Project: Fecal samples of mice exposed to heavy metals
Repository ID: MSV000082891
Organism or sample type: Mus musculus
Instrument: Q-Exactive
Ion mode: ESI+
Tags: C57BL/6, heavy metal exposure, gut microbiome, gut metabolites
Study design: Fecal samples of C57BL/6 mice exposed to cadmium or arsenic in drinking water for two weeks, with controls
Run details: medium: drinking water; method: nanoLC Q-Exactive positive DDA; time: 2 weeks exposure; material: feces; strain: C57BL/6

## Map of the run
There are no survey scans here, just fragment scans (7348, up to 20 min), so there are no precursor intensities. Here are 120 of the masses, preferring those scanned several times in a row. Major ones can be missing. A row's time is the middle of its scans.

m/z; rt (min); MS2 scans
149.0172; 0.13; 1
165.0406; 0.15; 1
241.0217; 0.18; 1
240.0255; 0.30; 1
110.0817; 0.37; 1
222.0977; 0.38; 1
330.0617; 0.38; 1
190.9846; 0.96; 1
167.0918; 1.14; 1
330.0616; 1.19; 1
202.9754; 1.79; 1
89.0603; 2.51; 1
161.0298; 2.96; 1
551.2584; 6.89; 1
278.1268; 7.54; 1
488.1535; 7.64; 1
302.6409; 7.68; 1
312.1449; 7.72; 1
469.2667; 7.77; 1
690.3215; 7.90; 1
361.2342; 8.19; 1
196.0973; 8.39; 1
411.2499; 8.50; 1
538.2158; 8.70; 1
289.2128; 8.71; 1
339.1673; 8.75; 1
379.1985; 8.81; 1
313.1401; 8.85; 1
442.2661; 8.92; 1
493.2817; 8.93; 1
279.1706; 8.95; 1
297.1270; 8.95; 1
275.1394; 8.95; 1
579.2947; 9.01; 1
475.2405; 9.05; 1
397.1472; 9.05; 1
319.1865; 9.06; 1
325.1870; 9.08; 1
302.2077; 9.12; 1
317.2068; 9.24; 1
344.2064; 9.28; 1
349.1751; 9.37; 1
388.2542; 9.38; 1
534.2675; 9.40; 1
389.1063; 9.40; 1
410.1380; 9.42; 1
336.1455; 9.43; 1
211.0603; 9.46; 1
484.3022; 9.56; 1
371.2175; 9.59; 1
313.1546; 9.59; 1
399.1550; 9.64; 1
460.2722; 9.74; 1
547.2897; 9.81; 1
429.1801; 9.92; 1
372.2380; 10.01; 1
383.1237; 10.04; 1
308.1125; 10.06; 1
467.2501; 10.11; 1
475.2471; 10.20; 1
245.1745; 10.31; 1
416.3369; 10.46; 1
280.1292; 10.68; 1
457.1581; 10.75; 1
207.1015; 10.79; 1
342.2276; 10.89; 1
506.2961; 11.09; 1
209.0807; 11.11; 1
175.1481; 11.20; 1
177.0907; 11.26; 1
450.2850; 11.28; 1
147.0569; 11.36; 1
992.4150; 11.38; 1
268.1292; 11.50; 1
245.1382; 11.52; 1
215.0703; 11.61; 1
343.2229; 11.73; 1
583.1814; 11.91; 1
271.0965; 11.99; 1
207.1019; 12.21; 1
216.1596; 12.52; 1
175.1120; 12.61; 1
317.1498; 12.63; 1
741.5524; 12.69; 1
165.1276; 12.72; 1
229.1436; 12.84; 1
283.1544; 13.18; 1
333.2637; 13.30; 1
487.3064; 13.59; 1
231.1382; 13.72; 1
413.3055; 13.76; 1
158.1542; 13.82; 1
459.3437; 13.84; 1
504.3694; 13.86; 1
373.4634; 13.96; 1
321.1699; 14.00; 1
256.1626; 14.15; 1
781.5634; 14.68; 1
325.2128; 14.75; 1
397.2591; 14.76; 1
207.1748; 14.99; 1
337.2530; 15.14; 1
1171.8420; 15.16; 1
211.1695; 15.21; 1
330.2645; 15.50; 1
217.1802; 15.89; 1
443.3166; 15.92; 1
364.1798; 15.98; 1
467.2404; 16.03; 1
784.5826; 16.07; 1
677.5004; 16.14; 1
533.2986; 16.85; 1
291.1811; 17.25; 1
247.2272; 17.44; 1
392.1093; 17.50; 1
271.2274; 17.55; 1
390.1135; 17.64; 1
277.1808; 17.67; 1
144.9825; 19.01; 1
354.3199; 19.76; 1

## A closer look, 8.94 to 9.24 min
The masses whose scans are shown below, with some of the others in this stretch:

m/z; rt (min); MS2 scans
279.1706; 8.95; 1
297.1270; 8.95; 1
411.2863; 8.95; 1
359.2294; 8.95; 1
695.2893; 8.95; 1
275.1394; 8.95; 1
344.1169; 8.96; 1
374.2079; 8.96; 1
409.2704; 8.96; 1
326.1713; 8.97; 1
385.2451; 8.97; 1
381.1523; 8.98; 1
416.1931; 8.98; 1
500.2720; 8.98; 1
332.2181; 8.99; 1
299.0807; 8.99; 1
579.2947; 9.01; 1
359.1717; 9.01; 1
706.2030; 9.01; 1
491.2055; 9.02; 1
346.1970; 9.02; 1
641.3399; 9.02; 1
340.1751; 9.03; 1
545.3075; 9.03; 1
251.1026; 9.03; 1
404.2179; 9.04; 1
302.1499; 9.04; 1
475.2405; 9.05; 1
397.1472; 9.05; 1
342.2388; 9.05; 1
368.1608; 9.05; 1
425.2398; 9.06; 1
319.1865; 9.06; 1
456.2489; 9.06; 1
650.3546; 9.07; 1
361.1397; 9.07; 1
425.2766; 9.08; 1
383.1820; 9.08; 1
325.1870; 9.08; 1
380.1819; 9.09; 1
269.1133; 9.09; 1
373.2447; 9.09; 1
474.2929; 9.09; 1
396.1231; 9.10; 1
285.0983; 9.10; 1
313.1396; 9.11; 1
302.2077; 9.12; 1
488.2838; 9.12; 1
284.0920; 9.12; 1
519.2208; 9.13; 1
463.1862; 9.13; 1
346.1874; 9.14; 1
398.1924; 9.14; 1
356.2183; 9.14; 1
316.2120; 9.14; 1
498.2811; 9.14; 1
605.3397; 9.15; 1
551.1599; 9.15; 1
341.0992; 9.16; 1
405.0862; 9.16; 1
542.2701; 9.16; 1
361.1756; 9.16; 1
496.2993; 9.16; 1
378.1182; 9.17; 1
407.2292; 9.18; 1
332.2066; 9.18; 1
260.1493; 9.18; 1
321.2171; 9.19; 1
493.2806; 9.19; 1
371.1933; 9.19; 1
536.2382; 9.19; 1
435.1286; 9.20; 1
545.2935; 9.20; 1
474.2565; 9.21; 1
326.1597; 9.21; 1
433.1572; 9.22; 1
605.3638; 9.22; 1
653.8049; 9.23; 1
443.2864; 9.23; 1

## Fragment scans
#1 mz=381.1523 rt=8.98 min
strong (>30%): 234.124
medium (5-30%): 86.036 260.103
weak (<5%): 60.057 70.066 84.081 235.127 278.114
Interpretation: No confident formula. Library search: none.

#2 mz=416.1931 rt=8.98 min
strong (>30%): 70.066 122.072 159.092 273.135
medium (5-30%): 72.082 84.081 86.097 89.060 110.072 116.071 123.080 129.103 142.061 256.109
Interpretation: C20H26N5O5+; most likely C20H25N5O5 as [M+H]+. No structure assigned.
Peak formulas, by exact mass: 70.066 C4H8N+; 72.082 C4H10N+; 84.081 C5H10N+; 86.097 C5H12N+; 110.072 C5H8N3+; 116.071 C5H10NO2+; 122.072 C6H8N3+; 123.080 C6H9N3+•; 129.103 C6H13N2O+; 142.061 C5H8N3O2+; 159.092 C10H11N2+; 256.109 C14H14N3O2+; 273.135 C14H17N4O2+
Possible structures for C20H25N5O5 [M+H]+ (probability): 0.21 NC(=O)CC(N)C(=O)NC(Cc1c[nH]c2ccccc12)C(=O)N1CCCC1C(=O)O; 0.11 NC(=O)CC(NC(=O)C(N)Cc1c[nH]c2ccccc12)C(=O)N1CCCC1C(=O)O; 0.04 NC(Cc1cnc[nH]1)C(=O)NC(Cc1ccc(O)cc1)C(=O)N1CCCC1C(=O)O; 0.03 NCC(=O)NCC(=O)NC(Cc1c[nH]c2ccccc12)C(=O)N1CCCC1C(=O)O (in silico); 0.61 other

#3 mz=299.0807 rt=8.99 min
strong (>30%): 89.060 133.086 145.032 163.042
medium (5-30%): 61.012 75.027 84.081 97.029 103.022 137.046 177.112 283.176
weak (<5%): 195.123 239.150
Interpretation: Tentatively 5'-Methylthioinosine, CSCC1OC(n2cnc3c(=O)[nH]cnc32)C(O)C1O (C11H14N4O4S, [M+H]+). Likely class: 5'-deoxyribonucleosides.
Peak formulas, by exact mass: 61.012 C2H5S+; 75.027 C3H7S+; 84.081 C5H10N+; 89.060 C4H9O2+; 97.029 C5H5O2+; 103.022 C4H7OS+; 137.046 C5H5N4O+; 145.032 C6H9O2S+; 163.042 C6H11O3S+
Possible structures for C11H14N4O4S [M+H]+ (probability): 0.52 5'-Methylthioinosine, CSCC1OC(n2cnc3c(=O)[nH]cnc32)C(O)C1O; 0.05 CSC1OC(Cn2cnc3c(=O)[nH]cnc32)C(O)C1O; 0.43 other

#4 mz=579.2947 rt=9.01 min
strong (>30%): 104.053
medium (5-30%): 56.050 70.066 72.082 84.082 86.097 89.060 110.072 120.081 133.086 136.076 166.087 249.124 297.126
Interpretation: Fragments with one fitting formula: 120.081 C8H10N+, 89.060 C4H9O2+, 86.097 C5H12N+, 84.082 C5H10N+, 72.082 C4H10N+, 70.066 C4H8N+, 56.050 C3H6N+. Possible markers: 89.060 (polyethylene glycol unit), 70.066 (proline immonium). No confident formula. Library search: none.

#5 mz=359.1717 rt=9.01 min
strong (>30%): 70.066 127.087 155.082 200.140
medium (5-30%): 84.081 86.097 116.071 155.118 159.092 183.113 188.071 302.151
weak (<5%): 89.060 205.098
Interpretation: Likely NCC(=O)N1CCCC1C(=O)NC(Cc1c[nH]c2ccccc12)C(=O)O or a close isomer (C18H22N4O4, [M+H]+). Likely class: Carboxylic acids and derivatives.
Peak formulas, by exact mass: 70.066 C4H8N+; 84.081 C5H10N+; 86.097 C5H12N+; 116.071 C5H10NO2+; 127.087 C6H11N2O+; 155.082 C7H11N2O2+; 155.118 C8H15N2O+; 159.092 C10H11N2+; 183.113 C9H15N2O2+; 188.071 C11H10NO2+; 200.140 C9H18N3O2+; 205.098 C11H13N2O2+; 302.151 C16H20N3O3+ (loss of C2H3NO)

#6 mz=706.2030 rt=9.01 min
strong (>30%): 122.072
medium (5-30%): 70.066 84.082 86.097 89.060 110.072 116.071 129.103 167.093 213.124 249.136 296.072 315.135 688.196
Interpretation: Fragments with one fitting formula: 122.072 C6H8N3+, 116.071 C5H10NO2+, 89.060 C4H9O2+, 86.097 C5H12N+, 84.082 C5H10N+, 70.066 C4H8N+. Possible markers: 86.097 (leucine or isoleucine immonium), 70.066 (proline immonium). No confident formula. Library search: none.

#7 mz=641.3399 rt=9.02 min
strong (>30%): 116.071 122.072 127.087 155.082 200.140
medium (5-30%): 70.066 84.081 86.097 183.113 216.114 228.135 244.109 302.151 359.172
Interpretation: Fragments with one fitting formula: 122.072 C6H8N3+, 116.071 C5H10NO2+, 86.097 C5H12N+, 84.081 C5H10N+, 70.066 C4H8N+. Possible markers: 86.097 (leucine or isoleucine immonium), 70.066 (proline immonium). No confident formula. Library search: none.

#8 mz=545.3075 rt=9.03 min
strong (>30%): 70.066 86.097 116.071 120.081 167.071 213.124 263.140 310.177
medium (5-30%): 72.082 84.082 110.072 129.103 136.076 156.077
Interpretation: Fragments with one fitting formula: 156.077 C6H10N3O2+, 120.081 C8H10N+, 116.071 C5H10NO2+, 86.097 C5H12N+, 84.082 C5H10N+, 72.082 C4H10N+, 70.066 C4H8N+. Possible markers: 120.081 (phenylalanine immonium), 86.097 (leucine or isoleucine immonium), 84.082 (lysine or pipecolate immonium). No confident formula. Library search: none.

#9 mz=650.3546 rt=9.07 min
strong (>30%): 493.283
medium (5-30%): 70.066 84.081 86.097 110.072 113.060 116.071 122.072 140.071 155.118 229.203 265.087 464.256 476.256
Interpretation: Fragments with one fitting formula: 122.072 C6H8N3+, 116.071 C5H10NO2+, 86.097 C5H12N+, 84.081 C5H10N+, 70.066 C4H8N+. Possible markers: 70.066 (proline immonium). No confident formula. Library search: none.

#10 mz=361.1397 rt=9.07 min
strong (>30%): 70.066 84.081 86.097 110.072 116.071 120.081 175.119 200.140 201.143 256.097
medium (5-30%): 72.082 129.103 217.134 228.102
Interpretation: Fragments with one fitting formula: 120.081 C8H10N+, 116.071 C5H10NO2+, 86.097 C5H12N+, 84.081 C5H10N+, 72.082 C4H10N+, 70.066 C4H8N+. Possible markers: 120.081 (phenylalanine immonium), 86.097 (leucine or isoleucine immonium), 84.081 (lysine or pipecolate immonium). No confident formula. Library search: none.

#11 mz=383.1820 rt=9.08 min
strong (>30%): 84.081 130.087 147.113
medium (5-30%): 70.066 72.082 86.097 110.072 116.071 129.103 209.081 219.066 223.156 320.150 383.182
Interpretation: Ion formula probably C18H27N2O7+. Likely class: Carboxylic acids and derivatives.
Peak formulas, by exact mass: 70.066 C4H8N+; 72.082 C4H10N+; 84.081 C5H10N+; 86.097 C5H12N+; 116.071 C5H10NO2+; 129.103 C6H13N2O+; 130.087 C6H12NO2+; 147.113 C6H15N2O2+; 209.081 C11H13O4+; 219.066 C12H11O4+; 223.156 C10H23O5+; 320.150 C17H22NO5+ (loss of CH5NO2); 383.182 precursor

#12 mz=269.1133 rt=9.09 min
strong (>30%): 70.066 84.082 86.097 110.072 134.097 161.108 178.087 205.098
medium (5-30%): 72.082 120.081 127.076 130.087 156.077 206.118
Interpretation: C12H17N2O5+; most likely C12H16N2O5 as [M+H]+. No structure assigned. Likely class: Carboxylic acids and derivatives.
Peak formulas, by exact mass: 70.066 C4H8N+; 72.082 C4H10N+; 84.082 C5H10N+; 86.097 C5H12N+; 120.081 C8H10N+; 127.076 C7H11O2+; 130.087 C6H12NO2+; 134.097 C9H12N+; 161.108 C10H13N2+; 178.087 C10H12NO2+ (loss of C2H5NO3); 205.098 C11H13N2O2+ (loss of CH2O2 + H2O)

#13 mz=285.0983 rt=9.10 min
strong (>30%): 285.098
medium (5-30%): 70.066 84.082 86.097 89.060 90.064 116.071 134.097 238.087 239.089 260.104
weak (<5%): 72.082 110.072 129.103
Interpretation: Tentative formulas, best first: C14H13N4O3+, score 0.76. Top candidate: [M+H]+ of C14H12N4O3. Assuming C14H13N4O3+: fragments: 110.072 C5H8N3+, 70.066 C4H8N+. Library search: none.

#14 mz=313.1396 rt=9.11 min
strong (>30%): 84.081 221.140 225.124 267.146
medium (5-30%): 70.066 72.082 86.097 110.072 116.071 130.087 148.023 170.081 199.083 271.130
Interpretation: Mass differences fit C2H2O to 271.130. Fragments with one fitting formula: 116.071 C5H10NO2+, 86.097 C5H12N+, 84.081 C5H10N+, 72.082 C4H10N+, 70.066 C4H8N+. Possible markers: 86.097 (leucine or isoleucine immonium), 84.081 (lysine or pipecolate immonium), 70.066 (proline immonium). No confident formula. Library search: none.

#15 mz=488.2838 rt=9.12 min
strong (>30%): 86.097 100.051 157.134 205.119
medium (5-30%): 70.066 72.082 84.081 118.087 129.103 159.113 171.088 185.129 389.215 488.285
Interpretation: Fragments with one fitting formula: 171.088 C6H11N4O2+, 118.087 C5H12NO2+, 86.097 C5H12N+, 84.081 C5H10N+, 72.082 C4H10N+, 70.066 C4H8N+. Possible markers: 86.097 (leucine or isoleucine immonium), 70.066 (proline immonium). No confident formula. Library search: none.

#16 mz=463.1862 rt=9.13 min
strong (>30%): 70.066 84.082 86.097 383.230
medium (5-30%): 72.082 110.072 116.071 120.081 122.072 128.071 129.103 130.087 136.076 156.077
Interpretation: Mass differences fit SO3 to 383.230. Fragments with one fitting formula: 156.077 C6H10N3O2+, 120.081 C8H10N+, 116.071 C5H10NO2+, 86.097 C5H12N+, 84.082 C5H10N+, 72.082 C4H10N+, 70.066 C4H8N+. Possible markers: 86.097 (leucine or isoleucine immonium), 84.082 (lysine or pipecolate immonium), 70.066 (proline immonium). Tentative formulas, best first: C18H31N4O8S+, score 0.08. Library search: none.

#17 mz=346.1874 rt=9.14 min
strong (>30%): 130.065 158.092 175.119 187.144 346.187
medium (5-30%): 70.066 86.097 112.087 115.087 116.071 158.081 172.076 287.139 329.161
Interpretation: C17H24N5O3+; most likely C17H23N5O3 as [M+H]+. No structure assigned.
Peak formulas, by exact mass: 70.066 C4H8N+; 86.097 C5H12N+; 112.087 C5H10N3+; 115.087 C5H11N2O+; 116.071 C5H10NO2+; 130.065 C9H8N+; 158.081 C7H12NO3+; 158.092 C6H12N3O2+; 172.076 C11H10NO+; 175.119 C6H15N4O2+; 187.144 C9H19N2O2+; 329.161 C17H21N4O3+ (loss of NH3); 346.187 precursor
Possible structures for C17H23N5O3 [M+H]+ (probability): 0.19 N=C(N)NCCCC(NC(=O)CCc1c[nH]c2ccccc12)C(=O)O (in silico); 0.81 other

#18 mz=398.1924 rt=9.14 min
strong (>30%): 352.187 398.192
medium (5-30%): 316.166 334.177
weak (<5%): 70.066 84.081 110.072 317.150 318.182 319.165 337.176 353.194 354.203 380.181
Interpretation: Ion formula probably C18H28N3O7+.
Peak formulas, by exact mass: 84.081 C5H10N+; 316.166 C17H22N3O3+; 334.177 C17H24N3O4+ (loss of CH2O2 + H2O); 337.176 C17H25N2O5+ (loss of CH3NO2); 352.187 C17H26N3O5+ (loss of CH2O2); 398.192 precursor

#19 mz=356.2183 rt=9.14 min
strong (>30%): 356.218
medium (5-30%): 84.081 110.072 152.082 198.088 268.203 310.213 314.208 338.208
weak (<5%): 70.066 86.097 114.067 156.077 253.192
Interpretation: Tentatively N(alpha)-acetyl-N(tele)-(1,4-dihydroxynonan-3-yl)-histidine, CCCCCC(O)C(CCO)n1cnc(CC(NC(C)=O)C(=O)O)c1 (C17H29N3O5, [M+H]+). Likely class: Carboxylic acids and derivatives.
Peak formulas, by exact mass: 70.066 C4H8N+; 84.081 C5H10N+; 86.097 C5H12N+; 110.072 C5H8N3+; 114.067 C4H8N3O+; 152.082 C7H10N3O+; 156.077 C6H10N3O2+; 198.088 C8H12N3O3+; 253.192 C14H25N2O2+; 268.203 C14H26N3O2+ (loss of C3H4O3); 310.213 C16H28N3O3+ (loss of CH2O2); 314.208 C15H28N3O4+ (loss of C2H2O); 338.208 C17H28N3O4+ (loss of H2O); 356.218 precursor
Possible structures for C17H29N3O5 [M+H]+ (probability): 0.56 N(alpha)-acetyl-N(tele)-(1,4-dihydroxynonan-3-yl)-histidine, CCCCCC(O)C(CCO)n1cnc(CC(NC(C)=O)C(=O)O)c1; 0.44 other

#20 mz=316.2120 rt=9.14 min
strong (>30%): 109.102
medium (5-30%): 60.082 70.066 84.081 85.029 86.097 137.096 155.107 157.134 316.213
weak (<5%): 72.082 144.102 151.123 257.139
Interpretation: Tentatively the lipid CAR 9:1;O (C16H29NO5, [M+H]+).
Peak formulas, by exact mass: 60.082 C3H10N+; 70.066 C4H8N+; 72.082 C4H10N+; 84.081 C5H10N+; 85.029 C4H5O2+; 86.097 C5H12N+; 109.102 C8H13+; 137.096 C9H13O+; 155.107 C9H15O2+; 316.213 precursor

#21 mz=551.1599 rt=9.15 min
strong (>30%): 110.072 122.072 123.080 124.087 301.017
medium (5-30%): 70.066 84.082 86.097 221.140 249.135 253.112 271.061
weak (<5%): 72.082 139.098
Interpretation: Fragments with one fitting formula: 124.087 C6H10N3+, 122.072 C6H8N3+, 86.097 C5H12N+, 84.082 C5H10N+, 70.066 C4H8N+. No confident formula. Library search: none.

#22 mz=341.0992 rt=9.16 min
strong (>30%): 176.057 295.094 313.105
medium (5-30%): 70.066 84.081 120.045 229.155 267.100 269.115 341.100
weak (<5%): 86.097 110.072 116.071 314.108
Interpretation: Tentatively Nc1nc2ncc(CN(C=O)c3ccc(C(=O)O)cc3)nc2c(=O)[nH]1 (C15H12N6O4, [M+H]+).
Peak formulas, by exact mass: 120.045 C7H6NO+; 176.057 C7H6N5O+; 267.100 C13H11N6O+ (loss of C2H2O3); 269.115 C13H13N6O+ (loss of C2O3); 295.094 C14H11N6O2+ (loss of CH2O2); 313.105 C14H13N6O3+ (loss of CO); 341.100 precursor
Possible structures for C15H12N6O4 [M+H]+ (probability): 0.54 Nc1nc2ncc(CN(C=O)c3ccc(C(=O)O)cc3)nc2c(=O)[nH]1; 0.05 Nc1nc2ncc(CNc3ccc(C(=O)C(=O)O)cc3)nc2c(=O)[nH]1; 0.41 other

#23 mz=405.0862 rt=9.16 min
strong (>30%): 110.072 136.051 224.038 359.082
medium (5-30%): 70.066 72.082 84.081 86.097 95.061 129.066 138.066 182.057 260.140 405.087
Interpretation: Mass differences fit CH2O2 to 359.082. Fragments with one fitting formula: 138.066 C6H8N3O+, 129.066 C5H9N2O2+, 95.061 C5H7N2+, 86.097 C5H12N+, 84.081 C5H10N+, 72.082 C4H10N+, 70.066 C4H8N+. Tentative formulas, best first: C17H17N4O6S+, score 0.21. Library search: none.

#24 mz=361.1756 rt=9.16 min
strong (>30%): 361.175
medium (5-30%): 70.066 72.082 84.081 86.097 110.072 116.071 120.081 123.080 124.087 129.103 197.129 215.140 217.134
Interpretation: Fragments with one fitting formula: 124.087 C6H10N3+, 120.081 C8H10N+, 116.071 C5H10NO2+, 86.097 C5H12N+, 84.081 C5H10N+, 72.082 C4H10N+, 70.066 C4H8N+. Possible markers: 120.081 (phenylalanine immonium), 86.097 (leucine or isoleucine immonium), 84.081 (lysine or pipecolate immonium). No confident formula. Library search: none.

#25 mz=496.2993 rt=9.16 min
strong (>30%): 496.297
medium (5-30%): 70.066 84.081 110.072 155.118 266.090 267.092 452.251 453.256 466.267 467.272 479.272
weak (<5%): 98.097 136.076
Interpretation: Fragments with one fitting formula: 98.097 C6H12N+, 84.081 C5H10N+, 70.066 C4H8N+. Possible markers: 84.081 (lysine or pipecolate immonium), 70.066 (proline immonium). No confident formula. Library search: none.

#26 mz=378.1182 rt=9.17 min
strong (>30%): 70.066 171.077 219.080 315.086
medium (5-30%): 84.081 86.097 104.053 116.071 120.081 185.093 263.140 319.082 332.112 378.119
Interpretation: Fragments with one fitting formula: 171.077 C7H11N2O3+, 120.081 C8H10N+, 116.071 C5H10NO2+, 86.097 C5H12N+, 84.081 C5H10N+, 70.066 C4H8N+. Possible markers: 120.081 (phenylalanine immonium), 86.097 (leucine or isoleucine immonium), 84.081 (lysine or pipecolate immonium). No confident formula. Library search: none.

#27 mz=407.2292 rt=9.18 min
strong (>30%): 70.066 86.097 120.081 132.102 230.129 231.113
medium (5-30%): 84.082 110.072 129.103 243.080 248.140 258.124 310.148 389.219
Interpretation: Mass differences fit H2O to 389.219. Fragments with one fitting formula: 120.081 C8H10N+, 86.097 C5H12N+, 84.082 C5H10N+, 70.066 C4H8N+. Possible markers: 120.081 (phenylalanine immonium), 86.097 (leucine or isoleucine immonium), 84.082 (lysine or pipecolate immonium). Tentative formulas, best first: C20H31N4O5+, score 0.46. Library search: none.

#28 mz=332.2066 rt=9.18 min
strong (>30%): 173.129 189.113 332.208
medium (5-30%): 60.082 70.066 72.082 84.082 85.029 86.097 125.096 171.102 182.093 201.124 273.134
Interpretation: Ion formula probably C16H30NO6+.
Peak formulas, by exact mass: 60.082 C3H10N+; 70.066 C4H8N+; 72.082 C4H10N+; 84.082 C5H10N+; 85.029 C4H5O2+; 86.097 C5H12N+; 125.096 C8H13O+; 171.102 C9H15O3+; 189.113 C9H17O4+; 273.134 C13H21O6+ (loss of C3H9N); 332.208 precursor

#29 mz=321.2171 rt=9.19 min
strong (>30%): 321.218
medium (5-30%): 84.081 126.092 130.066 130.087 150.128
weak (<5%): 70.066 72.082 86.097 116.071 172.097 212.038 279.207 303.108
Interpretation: Mass differences fit C2H2O to 279.207. Tentative formulas, best first: C18H29N2O3+, score 0.88. Top candidate: [M+H]+ of C18H28N2O3. Assuming C18H29N2O3+: fragment formulas: 279.207 C16H27N2O2+, 172.097 C8H14NO3+, 150.128 C10H16N+, 130.087 C6H12NO2+, 130.066 C9H8N+, 126.092 C7H12NO+, 116.071 C5H10NO2+, 86.097 C5H12N+, 84.081 C5H10N+, 72.082 C4H10N+, 70.066 C4H8N+. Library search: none.

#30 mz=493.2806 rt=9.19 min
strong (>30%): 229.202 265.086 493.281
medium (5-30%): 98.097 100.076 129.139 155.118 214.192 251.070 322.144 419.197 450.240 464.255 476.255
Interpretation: [M+H]+ of C28H36N4O4; a weak lead is O=C1C2c3cc(ccc3OC2c2ccc(O)cc2)C2CC(O)=NCCCN1CCCCNCCCN2 or something close to it. Likely class: 2-arylbenzofuran flavonoids.
Peak formulas, by exact mass: 98.097 C6H12N+; 100.076 C5H10NO+; 129.139 C7H17N2+; 155.118 C8H15N2O+; 214.192 C11H24N3O+; 229.202 C11H25N4O+; 251.070 C16H11O3+; 322.144 C20H20NO3+; 419.197 C25H27N2O4+ (loss of C3H10N2); 450.240 C26H32N3O4+ (loss of C2H5N); 464.255 C27H34N3O4+ (loss of CH3N); 476.255 C28H34N3O4+ (loss of NH3); 493.281 precursor
Possible structures for C28H36N4O4 [M+H]+ (probability): 0.35 O=C1C2c3cc(ccc3OC2c2ccc(O)cc2)C2CC(O)=NCCCN1CCCCNCCCN2; 0.12 O=C1CC2NCCCNCCCCN(CCCN1)C(=O)C=Cc1ccc(O)c(c1)Oc1ccc2cc1; 0.11 O=C1CC2NCCCNCCCCN(CCCN1)C(=O)C1c3c(cccc32)OC1c1ccc(O)cc1; 0.06 O=C1CC2NCCCCNCCCN(CCCN1)C(=O)C1c3cc2ccc3OC1c1ccc(O)cc1; 0.36 other

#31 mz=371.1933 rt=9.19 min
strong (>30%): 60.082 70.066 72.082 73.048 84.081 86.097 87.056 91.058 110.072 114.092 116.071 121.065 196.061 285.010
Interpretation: C16H27N4O6+; most likely C16H26N4O6 as [M+H]+. No structure assigned. A better scan would help confirm this.
Peak formulas, by exact mass: 60.082 C3H10N+; 70.066 C4H8N+; 72.082 C4H10N+; 84.081 C5H10N+; 86.097 C5H12N+; 87.056 C3H7N2O+; 110.072 C5H8N3+; 114.092 C6H12NO+; 116.071 C5H10NO2+; 121.065 C8H9O+; 196.061 C9H10NO4+

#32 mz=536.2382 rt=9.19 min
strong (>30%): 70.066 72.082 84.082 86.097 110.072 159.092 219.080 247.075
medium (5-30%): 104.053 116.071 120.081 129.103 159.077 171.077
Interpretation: C21H38N5O9S+; most likely C21H37N5O9S as [M+H]+. No structure assigned. A better scan would help confirm this.
Peak formulas, by exact mass: 70.066 C4H8N+; 72.082 C4H10N+; 84.082 C5H10N+; 86.097 C5H12N+; 104.053 C4H10NS+; 110.072 C5H8N3+; 116.071 C5H10NO2+; 120.081 C8H10N+; 129.103 C6H13N2O+; 159.077 C6H11N2O3+; 159.092 C10H11N2+; 171.077 C7H11N2O3+

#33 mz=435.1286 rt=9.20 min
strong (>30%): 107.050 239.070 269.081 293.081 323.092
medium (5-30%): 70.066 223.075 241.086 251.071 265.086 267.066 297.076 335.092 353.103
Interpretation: Fragments with one fitting formula: 70.066 C4H8N+. Possible markers: 70.066 (proline immonium). Tentative formulas, best first: C15H24N4O9P+, score 0.19. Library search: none.

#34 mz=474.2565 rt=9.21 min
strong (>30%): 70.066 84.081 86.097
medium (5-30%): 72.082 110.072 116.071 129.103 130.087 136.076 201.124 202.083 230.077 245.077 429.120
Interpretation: Ion formula probably C20H36N5O8+. A better scan would help confirm this.
Peak formulas, by exact mass: 70.066 C4H8N+; 72.082 C4H10N+; 84.081 C5H10N+; 86.097 C5H12N+; 110.072 C5H8N3+; 116.071 C5H10NO2+; 129.103 C6H13N2O+; 130.087 C6H12NO2+; 136.076 C8H10NO+; 201.124 C9H17N2O3+; 202.083 C7H12N3O4+; 230.077 C8H12N3O5+

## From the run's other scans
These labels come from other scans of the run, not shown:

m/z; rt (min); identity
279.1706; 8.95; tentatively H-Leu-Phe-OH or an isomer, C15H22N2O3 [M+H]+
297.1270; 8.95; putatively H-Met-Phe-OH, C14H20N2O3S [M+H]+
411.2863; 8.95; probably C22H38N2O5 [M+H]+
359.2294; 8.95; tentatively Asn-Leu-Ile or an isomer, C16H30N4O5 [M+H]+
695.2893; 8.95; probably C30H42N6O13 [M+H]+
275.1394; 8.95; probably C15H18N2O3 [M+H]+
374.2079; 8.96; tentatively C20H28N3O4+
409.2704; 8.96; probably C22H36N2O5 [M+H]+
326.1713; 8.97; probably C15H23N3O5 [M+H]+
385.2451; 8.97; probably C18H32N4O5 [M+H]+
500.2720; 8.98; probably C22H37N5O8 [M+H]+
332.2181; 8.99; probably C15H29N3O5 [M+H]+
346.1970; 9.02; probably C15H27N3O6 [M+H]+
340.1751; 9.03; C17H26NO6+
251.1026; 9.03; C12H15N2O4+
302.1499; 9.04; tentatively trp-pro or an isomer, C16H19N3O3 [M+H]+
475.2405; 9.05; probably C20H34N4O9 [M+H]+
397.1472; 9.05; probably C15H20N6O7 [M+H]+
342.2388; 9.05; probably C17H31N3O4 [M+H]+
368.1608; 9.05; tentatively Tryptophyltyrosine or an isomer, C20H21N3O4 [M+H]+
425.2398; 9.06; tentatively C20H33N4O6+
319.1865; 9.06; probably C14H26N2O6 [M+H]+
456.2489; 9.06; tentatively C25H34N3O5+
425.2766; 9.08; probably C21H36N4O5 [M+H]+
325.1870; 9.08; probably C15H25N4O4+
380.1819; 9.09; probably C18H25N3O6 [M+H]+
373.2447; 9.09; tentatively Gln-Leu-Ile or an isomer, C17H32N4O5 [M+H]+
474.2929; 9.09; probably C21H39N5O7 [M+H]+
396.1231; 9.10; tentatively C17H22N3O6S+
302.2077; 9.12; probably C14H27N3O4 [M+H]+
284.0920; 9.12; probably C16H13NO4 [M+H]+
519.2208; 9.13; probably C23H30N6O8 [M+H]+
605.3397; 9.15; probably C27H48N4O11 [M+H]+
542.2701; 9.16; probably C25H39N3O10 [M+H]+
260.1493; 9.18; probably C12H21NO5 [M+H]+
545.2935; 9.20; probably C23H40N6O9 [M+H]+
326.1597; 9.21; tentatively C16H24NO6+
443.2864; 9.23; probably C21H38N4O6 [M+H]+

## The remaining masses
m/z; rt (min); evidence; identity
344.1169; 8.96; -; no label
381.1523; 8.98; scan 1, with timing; probably [M+Na]+ of the molecule that gives 359.1717 (C18H22N4O4)
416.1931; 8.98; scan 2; probably C20H25N5O5 [M+H]+
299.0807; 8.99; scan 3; tentatively 5'-Methylthioinosine, C11H14N4O4S [M+H]+
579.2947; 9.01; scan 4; no label
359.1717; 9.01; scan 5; likely NCC(=O)N1CCCC1C(=O)NC(Cc1c[nH]c2ccccc12)C(=O)O or an isomer, C18H22N4O4 [M+H]+
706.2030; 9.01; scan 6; no label
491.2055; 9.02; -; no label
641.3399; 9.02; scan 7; no label
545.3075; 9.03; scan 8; no label
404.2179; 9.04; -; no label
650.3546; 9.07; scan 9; no label
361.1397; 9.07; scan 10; no label
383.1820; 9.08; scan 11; tentatively C18H27N2O7+
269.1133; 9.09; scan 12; probably C12H16N2O5 [M+H]+
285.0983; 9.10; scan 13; no label
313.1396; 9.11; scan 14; no label
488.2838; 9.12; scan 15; no label
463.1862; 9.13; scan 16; no label
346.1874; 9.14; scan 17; probably C17H23N5O3 [M+H]+
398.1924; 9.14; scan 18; tentatively C18H28N3O7+
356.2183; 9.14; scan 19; tentatively N(alpha)-acetyl-N(tele)-(1,4-dihydroxynonan-3-yl)-histidine, C17H29N3O5 [M+H]+
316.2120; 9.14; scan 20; tentatively CAR 9:1;O, C16H29NO5 [M+H]+
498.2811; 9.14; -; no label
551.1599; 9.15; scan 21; no label
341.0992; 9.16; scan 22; tentatively Nc1nc2ncc(CN(C=O)c3ccc(C(=O)O)cc3)nc2c(=O)[nH]1, C15H12N6O4 [M+H]+
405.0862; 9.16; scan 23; no label
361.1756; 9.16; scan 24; no label
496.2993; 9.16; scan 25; no label
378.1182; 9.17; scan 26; no label
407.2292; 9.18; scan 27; no label
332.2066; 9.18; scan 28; tentatively C16H30NO6+
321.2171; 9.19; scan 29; no label
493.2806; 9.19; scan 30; tentatively O=C1C2c3cc(ccc3OC2c2ccc(O)cc2)C2CC(O)=NCCCN1CCCCNCCCN2 or an isomer, C28H36N4O4 [M+H]+
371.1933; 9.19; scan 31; probably C16H26N4O6 [M+H]+
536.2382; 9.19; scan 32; probably C21H37N5O9S [M+H]+
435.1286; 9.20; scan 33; no label
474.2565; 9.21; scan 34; tentatively C20H36N5O8+
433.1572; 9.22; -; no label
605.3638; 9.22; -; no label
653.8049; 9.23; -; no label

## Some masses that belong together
- At 9.01 min, 2 masses probably come from one molecule, likely NCC(=O)N1CCCC1C(=O)NC(Cc1c[nH]c2ccccc12)C(=O)O or an isomer (C18H22N4O4): 359.1717 [M+H]+ and 381.1523 [M+Na]+.